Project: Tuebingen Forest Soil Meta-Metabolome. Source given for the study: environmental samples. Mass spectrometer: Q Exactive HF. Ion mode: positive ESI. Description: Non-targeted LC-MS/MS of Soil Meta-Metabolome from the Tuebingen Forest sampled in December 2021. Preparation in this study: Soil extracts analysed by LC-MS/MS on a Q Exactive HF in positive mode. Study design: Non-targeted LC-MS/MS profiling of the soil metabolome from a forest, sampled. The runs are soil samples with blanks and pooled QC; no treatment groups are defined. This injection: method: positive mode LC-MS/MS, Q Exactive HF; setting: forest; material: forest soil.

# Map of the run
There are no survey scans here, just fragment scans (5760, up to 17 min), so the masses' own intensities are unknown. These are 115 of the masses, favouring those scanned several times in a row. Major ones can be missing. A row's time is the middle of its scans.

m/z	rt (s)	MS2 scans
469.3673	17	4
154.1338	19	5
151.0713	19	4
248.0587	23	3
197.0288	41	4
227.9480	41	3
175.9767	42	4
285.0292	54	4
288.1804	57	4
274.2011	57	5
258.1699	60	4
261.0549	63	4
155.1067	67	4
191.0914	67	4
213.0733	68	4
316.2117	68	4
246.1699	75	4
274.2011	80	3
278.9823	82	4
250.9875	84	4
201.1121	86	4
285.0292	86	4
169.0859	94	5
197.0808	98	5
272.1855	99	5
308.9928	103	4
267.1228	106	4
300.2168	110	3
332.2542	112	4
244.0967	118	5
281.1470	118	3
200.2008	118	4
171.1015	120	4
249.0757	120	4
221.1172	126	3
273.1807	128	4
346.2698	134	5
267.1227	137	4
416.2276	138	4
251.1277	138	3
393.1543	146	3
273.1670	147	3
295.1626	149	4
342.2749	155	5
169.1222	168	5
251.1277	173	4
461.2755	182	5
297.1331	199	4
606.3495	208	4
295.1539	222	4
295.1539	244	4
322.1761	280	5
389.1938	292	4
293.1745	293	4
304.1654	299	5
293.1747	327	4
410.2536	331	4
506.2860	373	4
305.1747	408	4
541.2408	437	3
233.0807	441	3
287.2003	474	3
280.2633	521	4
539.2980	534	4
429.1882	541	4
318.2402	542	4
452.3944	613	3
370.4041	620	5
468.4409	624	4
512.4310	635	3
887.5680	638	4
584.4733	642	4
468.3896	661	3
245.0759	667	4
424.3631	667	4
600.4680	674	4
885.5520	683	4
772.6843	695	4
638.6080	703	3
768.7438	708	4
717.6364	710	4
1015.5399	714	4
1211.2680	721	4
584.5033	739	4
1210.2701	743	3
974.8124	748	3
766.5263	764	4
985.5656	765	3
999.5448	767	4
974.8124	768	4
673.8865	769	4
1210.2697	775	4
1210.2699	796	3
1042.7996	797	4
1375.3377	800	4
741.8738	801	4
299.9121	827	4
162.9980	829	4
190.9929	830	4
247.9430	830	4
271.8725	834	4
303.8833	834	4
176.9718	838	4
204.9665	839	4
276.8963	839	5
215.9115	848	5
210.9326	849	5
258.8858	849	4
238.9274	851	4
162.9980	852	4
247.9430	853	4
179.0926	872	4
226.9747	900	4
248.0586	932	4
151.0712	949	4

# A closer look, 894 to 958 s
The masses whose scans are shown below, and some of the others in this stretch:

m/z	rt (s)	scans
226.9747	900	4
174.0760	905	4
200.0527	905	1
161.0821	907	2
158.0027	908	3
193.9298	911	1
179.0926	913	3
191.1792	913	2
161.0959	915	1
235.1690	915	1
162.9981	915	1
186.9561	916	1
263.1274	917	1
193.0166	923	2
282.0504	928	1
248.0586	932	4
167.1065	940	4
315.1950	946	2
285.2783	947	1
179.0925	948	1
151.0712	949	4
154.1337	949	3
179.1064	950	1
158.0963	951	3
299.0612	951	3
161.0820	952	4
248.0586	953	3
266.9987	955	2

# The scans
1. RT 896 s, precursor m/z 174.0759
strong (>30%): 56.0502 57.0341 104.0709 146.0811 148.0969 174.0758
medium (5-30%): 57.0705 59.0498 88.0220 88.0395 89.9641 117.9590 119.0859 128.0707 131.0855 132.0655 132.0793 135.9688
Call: Composition C7H12NO4+; not identified further.
Structure candidates for C7H11NO4 [M+H]+, most likely first:
2-(2-oxobutanoylamino)propanoic acid, CCC(=O)C(=O)NC(C)C(=O)O (19%)
other (81%)
Annotated peaks:
56.0502 = C3H6N+
57.0341 = C3H5O+
57.0705 = C4H9+
59.0498 = C3H7O+
88.0395 = C3H6NO2+ (loss of C4H6O2)
104.0709 = C4H10NO2+ (loss of C3H2O2)
128.0707 = C6H10NO2+ (loss of CH2O2)
132.0655 = C5H10NO3+ (loss of C2H2O)
146.0811 = C6H12NO3+ (loss of CO)
174.0758 = C7H12NO4+ (precursor)

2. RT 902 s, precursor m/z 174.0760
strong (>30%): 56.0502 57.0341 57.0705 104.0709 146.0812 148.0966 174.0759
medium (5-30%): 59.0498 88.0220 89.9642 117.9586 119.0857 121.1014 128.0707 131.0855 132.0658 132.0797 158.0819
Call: Composition C7H12NO4+; not identified further.
Structure candidates for C7H11NO4 [M+H]+, most likely first:
2-(2-oxobutanoylamino)propanoic acid, CCC(=O)C(=O)NC(C)C(=O)O (19%)
other (81%)
Annotated peaks:
56.0502 = C3H6N+
57.0341 = C3H5O+
57.0705 = C4H9+
59.0498 = C3H7O+
104.0709 = C4H10NO2+ (loss of C3H2O2)
128.0707 = C6H10NO2+ (loss of CH2O2)
132.0658 = C5H10NO3+ (loss of C2H2O)
146.0812 = C6H12NO3+ (loss of CO)
174.0759 = C7H12NO4+ (precursor)

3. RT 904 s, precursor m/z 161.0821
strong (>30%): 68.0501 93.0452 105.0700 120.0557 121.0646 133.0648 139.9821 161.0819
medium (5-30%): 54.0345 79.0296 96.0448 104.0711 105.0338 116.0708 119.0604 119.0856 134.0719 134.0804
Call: Composition C8H9N4+; not identified further.
Annotated peaks:
54.0345 = C3H4N+
68.0501 = C4H6N+ (loss of C4H3N3)
79.0296 = C4H3N2+ (loss of C4H6N2)
93.0452 = C5H5N2+ (loss of C3H4N2)
119.0604 = C7H7N2+ (loss of CH2N2)
120.0557 = C6H6N3+ (loss of C2H3N)
121.0646 = C6H7N3+•
134.0719 = C7H8N3+ (loss of HCN)
161.0819 = C8H9N4+ (precursor)

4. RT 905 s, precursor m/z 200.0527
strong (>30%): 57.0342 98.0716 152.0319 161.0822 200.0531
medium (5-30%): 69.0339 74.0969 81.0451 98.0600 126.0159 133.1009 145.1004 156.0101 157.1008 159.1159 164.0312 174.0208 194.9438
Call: Precursor loses 2 H2O to 164.0312. Low-mass fragments fit 98.0600 C5H8NO+, 81.0451 C4H5N2+, 69.0339 C4H5O+. No confident formula. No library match.

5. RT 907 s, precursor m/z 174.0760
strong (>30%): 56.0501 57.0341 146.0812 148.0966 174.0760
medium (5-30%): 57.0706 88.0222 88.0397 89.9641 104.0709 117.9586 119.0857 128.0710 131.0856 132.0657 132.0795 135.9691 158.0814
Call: Composition C7H12NO4+; not identified further.
Structure candidates for C7H11NO4 [M+H]+, most likely first:
2-(2-oxobutanoylamino)propanoic acid, CCC(=O)C(=O)NC(C)C(=O)O (19%)
other (81%)
Annotated peaks:
56.0501 = C3H6N+
57.0341 = C3H5O+
57.0706 = C4H9+
88.0397 = C3H6NO2+ (loss of C4H6O2)
104.0709 = C4H10NO2+ (loss of C3H2O2)
128.0710 = C6H10NO2+ (loss of CH2O2)
132.0657 = C5H10NO3+ (loss of C2H2O)
146.0812 = C6H12NO3+ (loss of CO)
174.0760 = C7H12NO4+ (precursor)

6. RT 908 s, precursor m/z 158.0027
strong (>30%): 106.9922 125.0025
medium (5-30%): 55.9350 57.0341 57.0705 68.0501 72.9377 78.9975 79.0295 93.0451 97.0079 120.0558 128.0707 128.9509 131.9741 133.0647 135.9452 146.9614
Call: Low-mass fragments fit 79.0295 C4H3N2+, 57.0341 C3H5O+. No confident formula. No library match.

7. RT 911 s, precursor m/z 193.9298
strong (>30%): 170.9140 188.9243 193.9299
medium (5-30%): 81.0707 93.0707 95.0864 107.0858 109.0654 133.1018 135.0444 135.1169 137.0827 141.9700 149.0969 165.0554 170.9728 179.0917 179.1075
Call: No confident formula. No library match.

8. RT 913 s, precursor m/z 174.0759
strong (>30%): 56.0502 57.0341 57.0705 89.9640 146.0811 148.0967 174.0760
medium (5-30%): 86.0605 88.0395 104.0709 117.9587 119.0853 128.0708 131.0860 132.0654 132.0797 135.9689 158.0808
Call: Composition C7H12NO4+; not identified further.
Structure candidates for C7H11NO4 [M+H]+, most likely first:
2-(2-oxobutanoylamino)propanoic acid, CCC(=O)C(=O)NC(C)C(=O)O (19%)
other (81%)
Annotated peaks:
56.0502 = C3H6N+
57.0341 = C3H5O+
57.0705 = C4H9+
86.0605 = C4H8NO+ (loss of C3H4O3)
88.0395 = C3H6NO2+ (loss of C4H6O2)
104.0709 = C4H10NO2+ (loss of C3H2O2)
128.0708 = C6H10NO2+ (loss of CH2O2)
132.0654 = C5H10NO3+ (loss of C2H2O)
146.0811 = C6H12NO3+ (loss of CO)
174.0760 = C7H12NO4+ (precursor)

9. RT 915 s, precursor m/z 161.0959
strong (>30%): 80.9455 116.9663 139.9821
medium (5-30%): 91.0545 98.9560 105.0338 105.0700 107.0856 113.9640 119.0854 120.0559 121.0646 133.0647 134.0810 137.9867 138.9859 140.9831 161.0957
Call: Ion formula probably C11H13O+. May be an in-source fragment. Some main peaks are unassigned, so the spectrum may be mixed.

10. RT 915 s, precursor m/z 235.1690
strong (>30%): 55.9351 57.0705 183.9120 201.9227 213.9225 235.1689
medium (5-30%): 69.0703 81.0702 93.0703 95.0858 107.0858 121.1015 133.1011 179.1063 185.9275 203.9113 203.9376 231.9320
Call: Ion formula probably C15H23O2+. Some main peaks are unassigned, so the spectrum may be mixed.

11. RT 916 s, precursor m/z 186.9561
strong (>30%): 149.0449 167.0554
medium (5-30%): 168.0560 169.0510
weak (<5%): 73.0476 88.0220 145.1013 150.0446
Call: Reads as siloxane background ion.

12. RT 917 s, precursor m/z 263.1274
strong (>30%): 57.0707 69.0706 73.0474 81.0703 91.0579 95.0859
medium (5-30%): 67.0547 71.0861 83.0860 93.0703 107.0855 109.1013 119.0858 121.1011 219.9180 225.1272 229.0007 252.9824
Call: Ion formula probably C15H19O4+.
Annotated peaks:
57.0707 = C4H9+
67.0547 = C5H7+
69.0706 = C5H9+
71.0861 = C5H11+
81.0703 = C6H9+
83.0860 = C6H11+
93.0703 = C7H9+
95.0859 = C7H11+
107.0855 = C8H11+
109.1013 = C8H13+
119.0858 = C9H11+

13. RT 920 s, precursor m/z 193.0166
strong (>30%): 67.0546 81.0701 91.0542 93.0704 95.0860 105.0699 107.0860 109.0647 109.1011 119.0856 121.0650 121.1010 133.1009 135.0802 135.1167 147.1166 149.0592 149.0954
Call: Low-mass fragments fit 67.0546 C5H7+. No confident formula. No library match.

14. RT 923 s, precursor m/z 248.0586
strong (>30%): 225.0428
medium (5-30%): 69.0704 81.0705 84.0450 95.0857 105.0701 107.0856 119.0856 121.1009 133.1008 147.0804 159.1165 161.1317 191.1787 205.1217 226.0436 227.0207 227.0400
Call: Reads as siloxane background ion.

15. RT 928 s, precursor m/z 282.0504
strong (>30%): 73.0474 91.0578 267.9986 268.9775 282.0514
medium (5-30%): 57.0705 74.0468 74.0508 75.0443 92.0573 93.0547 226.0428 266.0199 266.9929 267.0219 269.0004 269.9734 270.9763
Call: Low-mass fragments fit 93.0547 C3H9O3+, 75.0443 C3H7O2+, 57.0705 C4H9+. No confident formula. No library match.

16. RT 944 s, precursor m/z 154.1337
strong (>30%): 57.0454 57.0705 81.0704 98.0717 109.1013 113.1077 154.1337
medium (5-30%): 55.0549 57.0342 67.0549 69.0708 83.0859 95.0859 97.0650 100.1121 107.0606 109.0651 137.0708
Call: Composition C8H16N3+; not identified further.
Annotated peaks:
55.0549 = C4H7+ (loss of C4H9N3)
57.0454 = C2H5N2+ (loss of C6H11N)
57.0705 = C4H9+ (loss of C4H7N3)
67.0549 = C5H7+ (loss of C3H9N3)
69.0708 = C5H9+ (loss of C3H7N3)
81.0704 = C6H9+ (loss of C2H7N3)
83.0859 = C6H11+ (loss of C2H5N3)
95.0859 = C7H11+ (loss of CH5N3)
98.0717 = C4H8N3+ (loss of C4H8)
100.1121 = C6H14N+ (loss of C2H2N2)
113.1077 = C6H13N2+ (loss of C2H3N)
154.1337 = C8H16N3+ (precursor)

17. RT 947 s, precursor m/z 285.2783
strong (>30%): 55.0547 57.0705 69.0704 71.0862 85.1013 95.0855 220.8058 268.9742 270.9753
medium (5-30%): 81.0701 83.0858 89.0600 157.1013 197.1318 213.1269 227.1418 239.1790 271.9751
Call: Likely formula C18H36O2 ([M+H]+, ion C18H37O2+).

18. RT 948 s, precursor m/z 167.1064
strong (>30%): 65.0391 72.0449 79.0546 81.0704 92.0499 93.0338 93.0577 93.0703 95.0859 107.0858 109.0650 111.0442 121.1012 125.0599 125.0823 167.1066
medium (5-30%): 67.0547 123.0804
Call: Precursor loses C3H6 to 125.0599, C4H8 to 111.0442, C2H4O2 to 107.0858. Low-mass fragments fit 125.0599 C7H9O2+, 111.0442 C6H7O2+, 109.0650 C7H9O+, 107.0858 C8H11+, 95.0859 C7H11+, 93.0703 C7H9+, 93.0338 C6H5O+, 92.0499 C6H6N+, 81.0704 C6H9+, 79.0546 C6H7+, 67.0547 C5H7+, 65.0391 C5H5+. No confident formula. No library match.

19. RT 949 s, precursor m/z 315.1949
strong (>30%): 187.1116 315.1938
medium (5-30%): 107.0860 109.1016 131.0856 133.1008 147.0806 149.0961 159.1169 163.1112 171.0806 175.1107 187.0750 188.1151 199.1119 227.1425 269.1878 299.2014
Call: Level 3: C20H26O3 | [M+H]+ | 1,4a-dimethyl-9-oxo-7-propan-2-yl-3,4,10,10a-tetrahydro-2H-phenanthrene-1-carboxylic acid or isomer | C1C(=O)c2cc(C(C)C)ccc2C2(C)CCCC(C)(C(=O)O)C12. (Prenol lipids).
Annotated peaks:
107.0860 = C8H11+
109.1016 = C8H13+
163.1112 = C11H15O+
171.0806 = C12H11O+
187.1116 = C13H15O+
199.1119 = C14H15O+
315.1938 = C20H27O3+ (precursor)

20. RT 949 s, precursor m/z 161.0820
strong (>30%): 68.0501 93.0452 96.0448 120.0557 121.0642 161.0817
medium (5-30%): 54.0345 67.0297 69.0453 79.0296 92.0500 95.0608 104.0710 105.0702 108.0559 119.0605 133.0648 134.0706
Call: Composition C8H9N4+; not identified further.
Annotated peaks:
54.0345 = C3H4N+
67.0297 = C3H3N2+ (loss of C5H6N2)
68.0501 = C4H6N+ (loss of C4H3N3)
69.0453 = C3H5N2+ (loss of C5H4N2)
79.0296 = C4H3N2+ (loss of C4H6N2)
92.0500 = C6H6N+ (loss of C2H3N3)
93.0452 = C5H5N2+ (loss of C3H4N2)
95.0608 = C5H7N2+ (loss of C3H2N2)
108.0559 = C5H6N3+ (loss of C3H3N)
119.0605 = C7H7N2+ (loss of CH2N2)
120.0557 = C6H6N3+ (loss of C2H3N)
121.0642 = C6H7N3+•
134.0706 = C7H8N3+ (loss of HCN)
161.0817 = C8H9N4+ (precursor)

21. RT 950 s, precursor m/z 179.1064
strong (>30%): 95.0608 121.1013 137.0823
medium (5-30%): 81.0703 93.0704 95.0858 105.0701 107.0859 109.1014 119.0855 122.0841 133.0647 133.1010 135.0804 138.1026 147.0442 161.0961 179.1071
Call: Composition C11H15O2+; not identified further.
Structure candidates for C11H14O2 [M+H]+, most likely first:
CC12CCC(=O)C=C1CCCC2=O (12%)
4,7a-dimethyl-2,3,6,7-tetrahydroindene-1,5-dione, CC1=C2CCC(=O)C2(C)CCC1=O (4%)
other (84%)
Annotated peaks:
81.0703 = C6H9+ (loss of C5H6O2)
93.0704 = C7H9+ (loss of C4H6O2)
95.0858 = C7H11+ (loss of C4H4O2)
105.0701 = C8H9+ (loss of C3H6O2)
107.0859 = C8H11+ (loss of C3H4O2)
109.1014 = C8H13+ (loss of C3H2O2)
119.0855 = C9H11+ (loss of C2H4O2)
133.0647 = C9H9O+ (loss of C2H6O)
161.0961 = C11H13O+ (loss of H2O)
179.1071 = C11H15O2+ (precursor)

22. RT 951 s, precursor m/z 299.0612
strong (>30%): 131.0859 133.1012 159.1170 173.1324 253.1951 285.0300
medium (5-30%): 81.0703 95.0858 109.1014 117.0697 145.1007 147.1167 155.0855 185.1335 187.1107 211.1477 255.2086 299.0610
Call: Low-mass fragments fit 95.0858 C7H11+, 81.0703 C6H9+. No confident formula. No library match.

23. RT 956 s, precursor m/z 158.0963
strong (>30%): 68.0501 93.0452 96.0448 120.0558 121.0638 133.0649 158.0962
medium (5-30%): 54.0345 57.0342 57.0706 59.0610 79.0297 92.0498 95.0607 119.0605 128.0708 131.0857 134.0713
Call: Low-mass fragments fit 92.0498 C6H6N+, 68.0501 C4H6N+. No confident formula. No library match.

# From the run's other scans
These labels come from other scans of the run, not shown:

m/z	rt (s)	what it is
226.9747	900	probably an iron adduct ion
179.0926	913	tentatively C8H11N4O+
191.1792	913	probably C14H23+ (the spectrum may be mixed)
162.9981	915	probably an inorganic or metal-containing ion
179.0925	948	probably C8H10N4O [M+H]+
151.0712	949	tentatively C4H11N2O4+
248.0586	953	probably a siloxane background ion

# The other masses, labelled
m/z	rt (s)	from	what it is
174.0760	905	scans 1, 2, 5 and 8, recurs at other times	C7H12NO4+ (perhaps background, or a peak's tail)
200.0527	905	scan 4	unassigned
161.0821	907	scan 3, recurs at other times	C8H9N4+ (perhaps background, or a peak's tail)
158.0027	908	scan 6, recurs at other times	unassigned (perhaps background, or a peak's tail)
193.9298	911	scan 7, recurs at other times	unassigned (perhaps background, or a peak's tail)
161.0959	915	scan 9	tentatively C11H13O+ (the spectrum may be mixed)
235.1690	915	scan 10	tentatively C15H23O2+ (the spectrum may be mixed)
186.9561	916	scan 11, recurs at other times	probably a siloxane background ion (perhaps background, or a peak's tail)
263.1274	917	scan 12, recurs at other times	tentatively C15H19O4+ (perhaps background, or a peak's tail)
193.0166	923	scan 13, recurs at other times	unassigned (perhaps background, or a peak's tail)
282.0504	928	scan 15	unassigned
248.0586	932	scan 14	probably a siloxane background ion
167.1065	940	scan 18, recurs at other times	unassigned (perhaps background, or a peak's tail)
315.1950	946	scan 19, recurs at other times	tentatively 1,4a-dimethyl-9-oxo-7-propan-2-yl-3,4,10,10a-tetrahydro-2H-phenanthrene-1-carboxylic acid or an isomer, C20H26O3 [M+H]+ (perhaps background, or a peak's tail)
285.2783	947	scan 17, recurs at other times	probably C18H36O2 [M+H]+ (perhaps background, or a peak's tail)
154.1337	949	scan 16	C8H16N3+
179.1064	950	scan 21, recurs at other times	C11H15O2+ (perhaps background, or a peak's tail)
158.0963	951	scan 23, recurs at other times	unassigned (perhaps background, or a peak's tail)
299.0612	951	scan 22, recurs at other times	unassigned (perhaps background, or a peak's tail)
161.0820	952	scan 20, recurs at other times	C8H9N4+ (perhaps background, or a peak's tail)
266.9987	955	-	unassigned